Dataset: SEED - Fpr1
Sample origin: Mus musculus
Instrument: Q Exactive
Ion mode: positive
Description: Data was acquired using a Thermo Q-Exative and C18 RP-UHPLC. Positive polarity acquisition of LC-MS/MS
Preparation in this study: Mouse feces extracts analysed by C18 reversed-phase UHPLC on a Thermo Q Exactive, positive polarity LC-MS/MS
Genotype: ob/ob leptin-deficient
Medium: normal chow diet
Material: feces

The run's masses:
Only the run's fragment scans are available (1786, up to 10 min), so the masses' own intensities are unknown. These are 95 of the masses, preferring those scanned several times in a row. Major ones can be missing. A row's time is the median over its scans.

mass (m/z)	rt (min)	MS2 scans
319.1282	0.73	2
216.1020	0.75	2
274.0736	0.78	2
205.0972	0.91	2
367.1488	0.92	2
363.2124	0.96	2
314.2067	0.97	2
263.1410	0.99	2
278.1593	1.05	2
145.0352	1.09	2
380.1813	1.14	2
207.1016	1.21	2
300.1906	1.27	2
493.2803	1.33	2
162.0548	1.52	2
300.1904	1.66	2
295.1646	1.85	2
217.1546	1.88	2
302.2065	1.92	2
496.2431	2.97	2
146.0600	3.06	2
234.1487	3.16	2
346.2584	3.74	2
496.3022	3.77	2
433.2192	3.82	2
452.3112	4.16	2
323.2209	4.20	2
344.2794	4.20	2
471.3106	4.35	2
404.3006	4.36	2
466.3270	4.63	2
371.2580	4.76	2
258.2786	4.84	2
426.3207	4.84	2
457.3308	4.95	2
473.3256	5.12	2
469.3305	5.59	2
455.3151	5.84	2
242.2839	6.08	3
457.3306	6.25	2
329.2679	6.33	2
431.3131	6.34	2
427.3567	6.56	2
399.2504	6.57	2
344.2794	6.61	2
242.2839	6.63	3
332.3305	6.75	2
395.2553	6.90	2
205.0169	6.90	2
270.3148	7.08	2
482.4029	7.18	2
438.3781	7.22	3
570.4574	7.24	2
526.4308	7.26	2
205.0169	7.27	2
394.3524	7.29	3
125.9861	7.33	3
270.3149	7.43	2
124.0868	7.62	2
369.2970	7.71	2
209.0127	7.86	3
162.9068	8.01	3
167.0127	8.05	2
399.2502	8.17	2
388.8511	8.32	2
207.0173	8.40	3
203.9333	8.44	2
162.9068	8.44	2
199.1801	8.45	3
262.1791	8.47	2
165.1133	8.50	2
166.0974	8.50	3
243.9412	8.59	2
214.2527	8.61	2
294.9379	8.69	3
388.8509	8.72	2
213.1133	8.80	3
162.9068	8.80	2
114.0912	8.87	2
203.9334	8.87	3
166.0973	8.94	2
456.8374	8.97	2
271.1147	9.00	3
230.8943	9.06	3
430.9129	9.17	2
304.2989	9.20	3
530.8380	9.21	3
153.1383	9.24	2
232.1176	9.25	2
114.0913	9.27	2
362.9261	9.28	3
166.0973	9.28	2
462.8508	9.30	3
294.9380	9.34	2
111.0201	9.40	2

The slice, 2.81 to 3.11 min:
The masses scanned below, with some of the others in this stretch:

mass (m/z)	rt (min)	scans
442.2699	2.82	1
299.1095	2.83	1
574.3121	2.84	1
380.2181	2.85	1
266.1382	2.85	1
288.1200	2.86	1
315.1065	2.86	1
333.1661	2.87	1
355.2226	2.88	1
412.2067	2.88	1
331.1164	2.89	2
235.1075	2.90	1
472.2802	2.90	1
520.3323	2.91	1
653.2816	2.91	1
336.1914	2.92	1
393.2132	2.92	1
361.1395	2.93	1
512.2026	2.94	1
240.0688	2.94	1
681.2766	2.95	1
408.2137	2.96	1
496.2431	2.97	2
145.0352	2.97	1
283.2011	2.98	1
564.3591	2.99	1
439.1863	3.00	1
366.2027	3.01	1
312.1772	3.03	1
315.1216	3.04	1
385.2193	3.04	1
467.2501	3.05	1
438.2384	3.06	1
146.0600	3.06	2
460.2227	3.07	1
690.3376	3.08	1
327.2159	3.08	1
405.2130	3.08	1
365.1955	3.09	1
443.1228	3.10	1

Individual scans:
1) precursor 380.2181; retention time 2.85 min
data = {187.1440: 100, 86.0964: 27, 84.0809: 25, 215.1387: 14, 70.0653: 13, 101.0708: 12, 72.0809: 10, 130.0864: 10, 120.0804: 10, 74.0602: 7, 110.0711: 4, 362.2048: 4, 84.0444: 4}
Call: Likely formula C19H29N3O5 ([M+H]+, ion C19H30N3O5+). Estimated probability 0.97. Likely class: Polypeptides.
Peak assignments: 70.0653 = C4H8N+; 72.0809 = C4H10N+; 74.0602 = C3H8NO+; 84.0444 = C4H6NO+; 84.0809 = C5H10N+; 86.0964 = C5H12N+; 101.0708 = C4H9N2O+; 110.0711 = C5H8N3+; 120.0804 = C8H10N+; 130.0864 = C6H12NO2+; 187.1440 = C9H19N2O2+ (loss of C10H11NO3); 215.1387 = C10H19N2O3+ (loss of C9H11NO2)
Ranked candidates for C19H29N3O5 [M+H]+: Thr-Ile-Phe, CCC(C)C(NC(=O)C(N)C(C)O)C(=O)NC(Cc1ccccc1)C(=O)O: 0.44; Thr-Leu-Phe, CC(C)CC(NC(=O)C(N)C(C)O)C(=O)NC(Cc1ccccc1)C(=O)O: 0.07; something else: 0.49

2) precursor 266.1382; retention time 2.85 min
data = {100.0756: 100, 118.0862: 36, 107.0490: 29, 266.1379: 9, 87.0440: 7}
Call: The ion is C14H20NO4+. Estimated probability 1.00.
Peak assignments: 87.0440 = C4H7O2+ (loss of C10H13NO2); 100.0756 = C5H10NO+ (loss of C9H10O3); 107.0490 = C7H7O+ (loss of C7H13NO3); 118.0862 = C5H12NO2+ (loss of C9H8O2); 266.1379 = C14H20NO4+ (precursor)

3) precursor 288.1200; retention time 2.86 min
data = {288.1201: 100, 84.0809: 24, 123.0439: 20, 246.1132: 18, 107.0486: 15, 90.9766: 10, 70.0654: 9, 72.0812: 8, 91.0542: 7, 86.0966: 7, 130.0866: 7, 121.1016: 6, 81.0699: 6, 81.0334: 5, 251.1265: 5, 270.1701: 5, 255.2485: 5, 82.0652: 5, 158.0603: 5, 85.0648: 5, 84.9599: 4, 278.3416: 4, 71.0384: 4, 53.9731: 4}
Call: Tentative composition C14H19NNaO4+. This scan alone may not settle the call. Estimated probability 0.89.
Peak assignments: 70.0654 = C4H8N+; 72.0812 = C4H10N+; 81.0334 = C5H5O+; 81.0699 = C6H9+; 82.0652 = C5H8N+; 84.0809 = C5H10N+; 85.0648 = C5H9O+; 86.0966 = C5H12N+; 91.0542 = C7H7+ (loss of C7H12NNaO4); 107.0486 = C7H7O+ (loss of C7H12NNaO3); 121.1016 = C9H13+ (loss of C5H6NNaO4); 123.0439 = C7H7O2+ (loss of C7H12NNaO2); 130.0866 = C6H12NO2+ (loss of C8H7NaO2); 158.0603 = C10H8NO+; 246.1132 = C14H16NO3+; 288.1201 = C14H19NNaO4+ (precursor)

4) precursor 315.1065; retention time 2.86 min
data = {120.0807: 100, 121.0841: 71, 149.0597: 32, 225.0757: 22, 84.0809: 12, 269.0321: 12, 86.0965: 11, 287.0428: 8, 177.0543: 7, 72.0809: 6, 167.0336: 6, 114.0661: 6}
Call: Fragments with one fitting formula: 120.0807 C8H10N+, 114.0661 C4H8N3O+, 86.0965 C5H12N+, 84.0809 C5H10N+, 72.0809 C4H10N+. Often a marker: 120.0807 (phenylalanine immonium); isomers are possible.

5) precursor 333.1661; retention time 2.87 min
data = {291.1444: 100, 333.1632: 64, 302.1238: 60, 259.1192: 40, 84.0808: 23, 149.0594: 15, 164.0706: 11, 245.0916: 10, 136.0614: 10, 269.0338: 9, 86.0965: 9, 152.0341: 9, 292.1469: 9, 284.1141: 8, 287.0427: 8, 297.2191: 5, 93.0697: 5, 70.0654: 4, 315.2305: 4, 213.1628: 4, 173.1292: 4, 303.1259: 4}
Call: Mass differences fit CH5N to 302.1238. Fragments with one fitting formula: 86.0965 C5H12N+, 84.0808 C5H10N+. Often a marker: 84.0808 (lysine or pipecolate immonium); isomers are possible. Ranked ion formulas (unconfirmed): C15H29N2O2S2+, score 0.45.

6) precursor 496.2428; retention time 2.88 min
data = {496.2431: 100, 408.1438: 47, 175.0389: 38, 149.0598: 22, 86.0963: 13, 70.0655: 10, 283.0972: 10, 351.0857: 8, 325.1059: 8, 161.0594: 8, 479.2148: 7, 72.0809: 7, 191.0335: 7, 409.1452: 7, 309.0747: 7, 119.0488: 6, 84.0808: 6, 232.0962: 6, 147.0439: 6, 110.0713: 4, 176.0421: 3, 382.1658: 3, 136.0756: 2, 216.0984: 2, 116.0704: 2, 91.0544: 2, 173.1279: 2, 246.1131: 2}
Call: Likely formula C27H33N3O6 ([M+H]+, ion C27H34N3O6+). Estimated probability 0.95.
Peak assignments: 70.0655 = C4H8N+; 72.0809 = C4H10N+; 84.0808 = C5H10N+; 86.0963 = C5H12N+; 91.0544 = C7H7+; 110.0713 = C5H8N3+; 116.0704 = C5H10NO2+; 119.0488 = C8H7O+; 136.0756 = C8H10NO+; 147.0439 = C9H7O2+; 149.0598 = C9H9O2+; 161.0594 = C10H9O2+; 173.1279 = C8H17N2O2+; 175.0389 = C10H7O3+; 191.0335 = C10H7O4+; 216.0984 = C8H14N3O4+; 232.0962 = C13H14NO3+; 246.1131 = C14H16NO3+; 283.0972 = C17H15O4+; 351.0857 = C20H15O6+ (loss of C7H19N3); 382.1658 = C22H24NO5+ (loss of C5H10N2O); 408.1438 = C23H22NO6+ (loss of C4H12N2); 496.2431 = C27H34N3O6+ (precursor)
Ranked candidates for C27H33N3O6 [M+H]+: COc1ccc2cc1Oc1cc(cc(OC)c1O)C=CC(=O)NCCCCNCCCNC(=O)C=C2: 0.07; COc1cc2ccc1Oc1cc(cc(OC)c1O)C=CC(=O)NCCCCNCCCNC(=O)C=C2 (in silico): 0.05; COc1c2ccc(c1OC)Oc1cc(ccc1O)C=CC(=O)NCCCNCCCCNC(=O)C=C2: 0.04; something else: 0.84

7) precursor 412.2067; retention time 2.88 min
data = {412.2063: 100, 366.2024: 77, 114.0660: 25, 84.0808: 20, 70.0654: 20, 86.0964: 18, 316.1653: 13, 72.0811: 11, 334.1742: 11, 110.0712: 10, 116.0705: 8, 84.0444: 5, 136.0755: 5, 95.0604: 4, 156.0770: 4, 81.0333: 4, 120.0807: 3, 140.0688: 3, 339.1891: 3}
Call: Tentative composition C19H30N3O7+. This ion alone may not settle the call. Estimated probability 0.63.
Peak assignments: 70.0654 = C4H8N+; 72.0811 = C4H10N+; 81.0333 = C5H5O+; 84.0444 = C4H6NO+; 84.0808 = C5H10N+; 86.0964 = C5H12N+; 95.0604 = C5H7N2+; 110.0712 = C5H8N3+; 114.0660 = C4H8N3O+; 120.0807 = C8H10N+; 136.0755 = C8H10NO+; 156.0770 = C6H10N3O2+; 316.1653 = C17H22N3O3+; 366.2024 = C18H28N3O5+ (loss of CH2O2); 412.2063 = C19H30N3O7+ (precursor)

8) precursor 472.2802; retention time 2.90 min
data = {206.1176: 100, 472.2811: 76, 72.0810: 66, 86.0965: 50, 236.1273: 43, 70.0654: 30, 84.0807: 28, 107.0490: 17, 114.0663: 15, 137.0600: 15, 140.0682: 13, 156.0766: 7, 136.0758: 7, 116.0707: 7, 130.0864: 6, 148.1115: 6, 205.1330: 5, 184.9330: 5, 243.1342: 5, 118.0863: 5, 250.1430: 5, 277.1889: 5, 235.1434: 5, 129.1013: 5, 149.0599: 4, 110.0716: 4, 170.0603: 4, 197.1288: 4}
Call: Tentative composition C26H38N3O5+. Estimated probability 0.57.
Peak assignments: 70.0654 = C4H8N+; 72.0810 = C4H10N+; 84.0807 = C5H10N+; 86.0965 = C5H12N+; 107.0490 = C7H7O+; 110.0716 = C5H8N3+; 114.0663 = C4H8N3O+; 116.0707 = C5H10NO2+; 118.0863 = C5H12NO2+; 129.1013 = C6H13N2O+; 130.0864 = C6H12NO2+; 136.0758 = C8H10NO+; 137.0600 = C8H9O2+; 148.1115 = C10H14N+; 149.0599 = C9H9O2+; 156.0766 = C6H10N3O2+; 170.0603 = C11H8NO+; 197.1288 = C10H17N2O2+; 205.1330 = C12H17N2O+; 206.1176 = C12H16NO2+; 235.1434 = C13H19N2O2+; 236.1273 = C13H18NO3+; 243.1342 = C11H19N2O4+; 250.1430 = C14H20NO3+; 472.2811 = C26H38N3O5+ (precursor)
Ranked candidates for C26H37N3O5 [M+H]+: COc1cc(CCC(=O)NCCCCNCCCNC(=O)CCc2ccc(O)cc2)ccc1O (in silico): 0.11; something else: 0.89

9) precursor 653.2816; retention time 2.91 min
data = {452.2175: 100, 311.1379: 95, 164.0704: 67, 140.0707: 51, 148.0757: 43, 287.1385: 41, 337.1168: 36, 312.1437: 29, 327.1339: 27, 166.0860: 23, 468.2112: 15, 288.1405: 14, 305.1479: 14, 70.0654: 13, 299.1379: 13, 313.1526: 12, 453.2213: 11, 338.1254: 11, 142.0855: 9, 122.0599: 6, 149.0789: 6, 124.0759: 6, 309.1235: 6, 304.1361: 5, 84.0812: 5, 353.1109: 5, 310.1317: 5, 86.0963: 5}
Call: Ion C36H40F3N2O6+; neutral C36H39F3N2O6, RDBE 17; structure open.
Peak assignments: 70.0654 = C4H8N+; 84.0812 = C5H10N+; 86.0963 = C5H12N+; 122.0599 = C7H8NO+; 140.0707 = C7H10NO2+; 142.0855 = C7H12NO2+; 148.0757 = C9H10NO+; 164.0704 = C9H10NO2+; 166.0860 = C9H12NO2+; 287.1385 = C16H19N2O3+; 299.1379 = C17H19N2O3+; 305.1479 = C14H20F3N2O2+; 313.1526 = C16H20F3N2O+; 338.1254 = C19H18N2O4+•; 468.2112 = C34H27FN+

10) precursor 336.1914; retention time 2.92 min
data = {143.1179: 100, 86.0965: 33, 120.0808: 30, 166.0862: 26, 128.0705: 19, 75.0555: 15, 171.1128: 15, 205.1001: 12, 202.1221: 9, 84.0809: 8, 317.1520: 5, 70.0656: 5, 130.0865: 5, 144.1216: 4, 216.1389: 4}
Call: Likely formula C17H25N3O4 ([M+H]+, ion C17H26N3O4+). Estimated probability 0.95.
Peak assignments: 70.0656 = C4H8N+; 75.0555 = C2H7N2O+; 84.0809 = C5H10N+; 86.0965 = C5H12N+; 120.0808 = C8H10N+; 128.0705 = C6H10NO2+; 130.0865 = C6H12NO2+; 143.1179 = C7H15N2O+ (loss of C10H11NO3); 166.0862 = C9H12NO2+ (loss of C8H14N2O2); 171.1128 = C8H15N2O2+ (loss of C9H11NO2); 202.1221 = C13H16NO+ (loss of C4H10N2O3); 216.1389 = C14H18NO+ (loss of C3H8N2O3)
Ranked candidates for C17H25N3O4 [M+H]+: Gly-Leu-Phe, CC(C)CC(NC(=O)CN)C(=O)NC(Cc1ccccc1)C(=O)O: 0.20; Leu-Gly-Phe, CC(C)CC(N)C(=O)NCC(=O)NC(Cc1ccccc1)C(=O)O: 0.05; Val-Ala-Phe, CC(NC(=O)C(N)C(C)C)C(=O)NC(Cc1ccccc1)C(=O)O: 0.04; something else: 0.71

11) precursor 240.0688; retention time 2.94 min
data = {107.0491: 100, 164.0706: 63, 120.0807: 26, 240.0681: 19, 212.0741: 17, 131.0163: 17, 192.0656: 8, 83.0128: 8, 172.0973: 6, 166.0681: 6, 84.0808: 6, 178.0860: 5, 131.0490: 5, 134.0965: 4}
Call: Best formula C11H13NO3S as [M+H]+; not identified further.
Peak assignments: 83.0128 = C4H3O2+ (loss of C7H11NOS); 84.0808 = C5H10N+ (loss of C6H4O3S); 107.0491 = C7H7O+ (loss of C4H7NO2S); 120.0807 = C8H10N+ (loss of C3H4O3S); 131.0163 = C5H7O2S+ (loss of C6H7NO); 131.0490 = C9H7O+ (loss of C2H7NO2S); 134.0965 = C9H12N+ (loss of C2H2O3S); 164.0706 = C9H10NO2+ (loss of C2H4OS); 166.0681 = C9H12NS+ (loss of C2H2O3); 178.0860 = C10H12NO2+ (loss of CH2OS); 192.0656 = C10H10NO3+ (loss of CH4S); 212.0741 = C10H14NO2S+ (loss of CO); 240.0681 = C11H14NO3S+ (precursor)

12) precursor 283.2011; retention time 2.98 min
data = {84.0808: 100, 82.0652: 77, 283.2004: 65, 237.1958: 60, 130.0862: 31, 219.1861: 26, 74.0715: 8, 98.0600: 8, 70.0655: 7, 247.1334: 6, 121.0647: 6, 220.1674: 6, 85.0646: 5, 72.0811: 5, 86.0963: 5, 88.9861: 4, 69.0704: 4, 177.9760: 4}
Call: The ion is C15H27N2O3+. Estimated probability 0.96. Likely class: Carboxylic acids and derivatives.
Peak assignments: 69.0704 = C5H9+; 70.0655 = C4H8N+; 72.0811 = C4H10N+; 82.0652 = C5H8N+; 84.0808 = C5H10N+ (loss of C10H17NO3); 85.0646 = C5H9O+ (loss of C10H18N2O2); 86.0963 = C5H12N+ (loss of C10H15NO3); 98.0600 = C5H8NO+ (loss of C10H19NO2); 121.0647 = C8H9O+ (loss of C7H18N2O2); 130.0862 = C6H12NO2+ (loss of C9H15NO); 219.1861 = C14H23N2+ (loss of CH2O2 + H2O); 237.1958 = C14H25N2O+ (loss of CH2O2); 283.2004 = C15H27N2O3+ (precursor)

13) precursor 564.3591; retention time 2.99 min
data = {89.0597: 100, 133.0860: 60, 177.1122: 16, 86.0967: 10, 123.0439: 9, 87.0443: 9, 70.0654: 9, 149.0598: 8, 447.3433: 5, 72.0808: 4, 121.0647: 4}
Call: The ion is C24H54NO13+. Estimated probability 1.00. Likely class: Organooxygen compounds.
Peak assignments: 87.0443 = C4H7O2+; 89.0597 = C4H9O2+; 121.0647 = C8H9O+; 123.0439 = C7H7O2+; 133.0860 = C6H13O3+; 149.0598 = C9H9O2+; 177.1122 = C8H17O4+

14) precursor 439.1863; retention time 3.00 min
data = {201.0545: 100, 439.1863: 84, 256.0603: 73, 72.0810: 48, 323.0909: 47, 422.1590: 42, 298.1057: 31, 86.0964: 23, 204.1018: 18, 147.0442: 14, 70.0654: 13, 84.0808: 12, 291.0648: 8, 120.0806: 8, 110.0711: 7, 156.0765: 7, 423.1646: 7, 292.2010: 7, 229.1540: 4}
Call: Likely formula C24H26N2O6 ([M+H]+, ion C24H27N2O6+). Estimated probability 0.85.
Peak assignments: 70.0654 = C4H8N+; 72.0810 = C4H10N+; 84.0808 = C5H10N+; 86.0964 = C5H12N+; 120.0806 = C8H10N+; 147.0442 = C9H7O2+; 201.0545 = C12H9O3+; 204.1018 = C12H14NO2+; 256.0603 = C14H10NO4+ (loss of C10H17NO2); 291.0648 = C18H11O4+ (loss of C6H16N2O2); 323.0909 = C19H15O5+ (loss of C5H12N2O); 422.1590 = C24H24NO6+ (loss of NH3); 439.1863 = C24H27N2O6+ (precursor)

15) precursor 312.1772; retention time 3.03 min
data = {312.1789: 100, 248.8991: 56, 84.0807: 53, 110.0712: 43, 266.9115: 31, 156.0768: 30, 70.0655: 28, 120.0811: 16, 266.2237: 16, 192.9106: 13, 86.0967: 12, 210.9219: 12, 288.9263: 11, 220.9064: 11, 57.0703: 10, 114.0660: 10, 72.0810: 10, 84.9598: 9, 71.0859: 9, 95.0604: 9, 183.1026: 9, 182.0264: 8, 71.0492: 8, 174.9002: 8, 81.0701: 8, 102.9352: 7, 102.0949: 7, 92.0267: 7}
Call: The ion is C14H27NNaO5+. This ion alone may not settle the call.

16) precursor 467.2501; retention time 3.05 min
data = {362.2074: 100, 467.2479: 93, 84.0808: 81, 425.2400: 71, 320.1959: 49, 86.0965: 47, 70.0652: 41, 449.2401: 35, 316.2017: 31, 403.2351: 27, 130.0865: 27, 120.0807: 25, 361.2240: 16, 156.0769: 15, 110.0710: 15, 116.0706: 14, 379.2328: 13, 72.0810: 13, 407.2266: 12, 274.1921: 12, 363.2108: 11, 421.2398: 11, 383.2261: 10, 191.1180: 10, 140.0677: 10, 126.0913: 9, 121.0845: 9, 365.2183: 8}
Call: Likely formula C22H34N4O7 ([M+H]+, ion C22H35N4O7+). Estimated probability 0.90. Likely class: Carboxylic acids and derivatives.
Peak assignments: 70.0652 = C4H8N+; 72.0810 = C4H10N+; 84.0808 = C5H10N+; 86.0965 = C5H12N+; 110.0710 = C5H8N3+; 116.0706 = C5H10NO2+; 120.0807 = C8H10N+; 126.0913 = C7H12NO+; 130.0865 = C6H12NO2+; 156.0769 = C6H10N3O2+; 191.1180 = C11H15N2O+; 274.1921 = C16H24N3O+ (loss of C6H11NO6); 316.2017 = C18H26N3O2+ (loss of C4H9NO5); 320.1959 = C17H26N3O3+ (loss of C5H9NO4); 361.2240 = C19H29N4O3+ (loss of C3H6O4); 362.2074 = C19H28N3O4+ (loss of C3H7NO3); 365.2183 = C18H29N4O4+ (loss of C4H6O3); 379.2328 = C19H31N4O4+ (loss of C3H4O3); 403.2351 = C21H31N4O4+ (loss of CH2O2 + H2O); 425.2400 = C20H33N4O6+ (loss of C2H2O); 449.2401 = C22H33N4O6+ (loss of H2O); 467.2479 = C22H35N4O7+ (precursor)

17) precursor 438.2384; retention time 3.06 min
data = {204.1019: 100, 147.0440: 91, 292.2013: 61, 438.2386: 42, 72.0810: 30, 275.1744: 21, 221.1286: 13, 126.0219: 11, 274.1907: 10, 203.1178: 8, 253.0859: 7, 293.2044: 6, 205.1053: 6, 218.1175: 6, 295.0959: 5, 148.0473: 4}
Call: Tentative: Dicoumaroyl Spermidine (C25H31N3O4, [M+H]+), O=C(C=Cc1ccc(O)cc1)NCCCCNCCCNC(=O)C=Cc1ccc(O)cc1, or a close isomer. Class: Benzene and substituted derivatives.
Peak assignments: 72.0810 = C4H10N+; 147.0440 = C9H7O2+; 203.1178 = C12H15N2O+; 204.1019 = C12H14NO2+; 221.1286 = C12H17N2O2+; 274.1907 = C16H24N3O+ (loss of C9H8O3); 275.1744 = C16H23N2O2+ (loss of C9H9NO2); 292.2013 = C16H26N3O2+ (loss of C9H6O2); 438.2386 = C25H32N3O4+ (precursor)

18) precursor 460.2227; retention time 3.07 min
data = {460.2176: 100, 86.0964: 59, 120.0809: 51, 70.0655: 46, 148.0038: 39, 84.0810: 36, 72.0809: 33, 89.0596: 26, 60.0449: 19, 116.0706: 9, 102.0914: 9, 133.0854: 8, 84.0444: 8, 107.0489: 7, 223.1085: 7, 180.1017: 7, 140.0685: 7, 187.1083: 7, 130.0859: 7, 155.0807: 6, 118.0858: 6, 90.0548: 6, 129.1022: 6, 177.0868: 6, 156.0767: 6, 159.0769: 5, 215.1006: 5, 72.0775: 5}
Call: Fragments with one fitting formula: 159.0769 C6H11N2O3+, 156.0767 C6H10N3O2+, 129.1022 C6H13N2O+, 120.0809 C8H10N+, 118.0858 C5H12NO2+, 116.0706 C5H10NO2+, 107.0489 C7H7O+, 102.0914 C5H12NO+, 90.0548 C3H8NO2+, 89.0596 C4H9O2+, 86.0964 C5H12N+, 84.0810 C5H10N+, 84.0444 C4H6NO+, 72.0809 C4H10N+, 70.0655 C4H8N+, 60.0449 C2H6NO+. Often a marker: 120.0809 (phenylalanine immonium), 89.0596 (polyethylene glycol unit), 86.0964 (leucine or isoleucine immonium); isomers are possible.

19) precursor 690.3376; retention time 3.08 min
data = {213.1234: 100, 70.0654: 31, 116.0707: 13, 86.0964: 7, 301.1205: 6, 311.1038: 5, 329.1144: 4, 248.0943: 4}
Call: The ion is C30H52N5O11S+. Estimated probability 0.91.
Peak assignments: 70.0654 = C4H8N+; 86.0964 = C5H12N+; 116.0707 = C5H10NO2+; 213.1234 = C10H17N2O3+; 329.1144 = C17H17N2O5+

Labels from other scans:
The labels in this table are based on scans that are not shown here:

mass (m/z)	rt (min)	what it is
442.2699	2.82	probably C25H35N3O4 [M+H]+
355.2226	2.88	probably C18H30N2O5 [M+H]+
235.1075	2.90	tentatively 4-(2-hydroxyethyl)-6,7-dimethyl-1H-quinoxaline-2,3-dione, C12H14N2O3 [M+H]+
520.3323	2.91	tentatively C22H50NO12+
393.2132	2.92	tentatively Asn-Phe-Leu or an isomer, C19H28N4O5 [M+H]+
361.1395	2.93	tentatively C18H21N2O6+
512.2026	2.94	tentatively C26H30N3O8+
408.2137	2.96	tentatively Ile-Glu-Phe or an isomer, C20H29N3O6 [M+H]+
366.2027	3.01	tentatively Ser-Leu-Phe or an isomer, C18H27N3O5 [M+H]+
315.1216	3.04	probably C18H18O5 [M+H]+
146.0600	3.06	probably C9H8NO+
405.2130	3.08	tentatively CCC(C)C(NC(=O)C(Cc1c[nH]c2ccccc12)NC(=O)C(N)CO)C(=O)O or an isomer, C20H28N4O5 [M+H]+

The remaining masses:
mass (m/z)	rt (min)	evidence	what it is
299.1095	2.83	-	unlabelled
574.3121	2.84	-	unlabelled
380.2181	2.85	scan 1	probably C19H29N3O5 [M+H]+
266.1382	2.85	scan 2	C14H20NO4+
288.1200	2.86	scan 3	tentatively C14H19NNaO4+
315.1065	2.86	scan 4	unlabelled
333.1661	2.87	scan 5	unlabelled
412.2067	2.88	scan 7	tentatively C19H30N3O7+
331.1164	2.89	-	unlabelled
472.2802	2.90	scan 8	tentatively C26H38N3O5+
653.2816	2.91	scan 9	C36H40F3N2O6+
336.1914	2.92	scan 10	probably C17H25N3O4 [M+H]+
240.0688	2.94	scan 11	probably C11H13NO3S [M+H]+
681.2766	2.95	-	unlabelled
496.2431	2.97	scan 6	probably C27H33N3O6 [M+H]+
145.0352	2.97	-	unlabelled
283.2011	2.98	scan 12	C15H27N2O3+
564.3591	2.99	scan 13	C24H54NO13+
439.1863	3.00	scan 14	probably C24H26N2O6 [M+H]+
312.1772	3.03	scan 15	probably C14H27NNaO5+
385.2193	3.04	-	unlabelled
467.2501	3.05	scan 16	probably C22H34N4O7 [M+H]+
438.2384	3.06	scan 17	tentatively Dicoumaroyl Spermidine or an isomer, C25H31N3O4 [M+H]+
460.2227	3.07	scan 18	unlabelled
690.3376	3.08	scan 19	C30H52N5O11S+
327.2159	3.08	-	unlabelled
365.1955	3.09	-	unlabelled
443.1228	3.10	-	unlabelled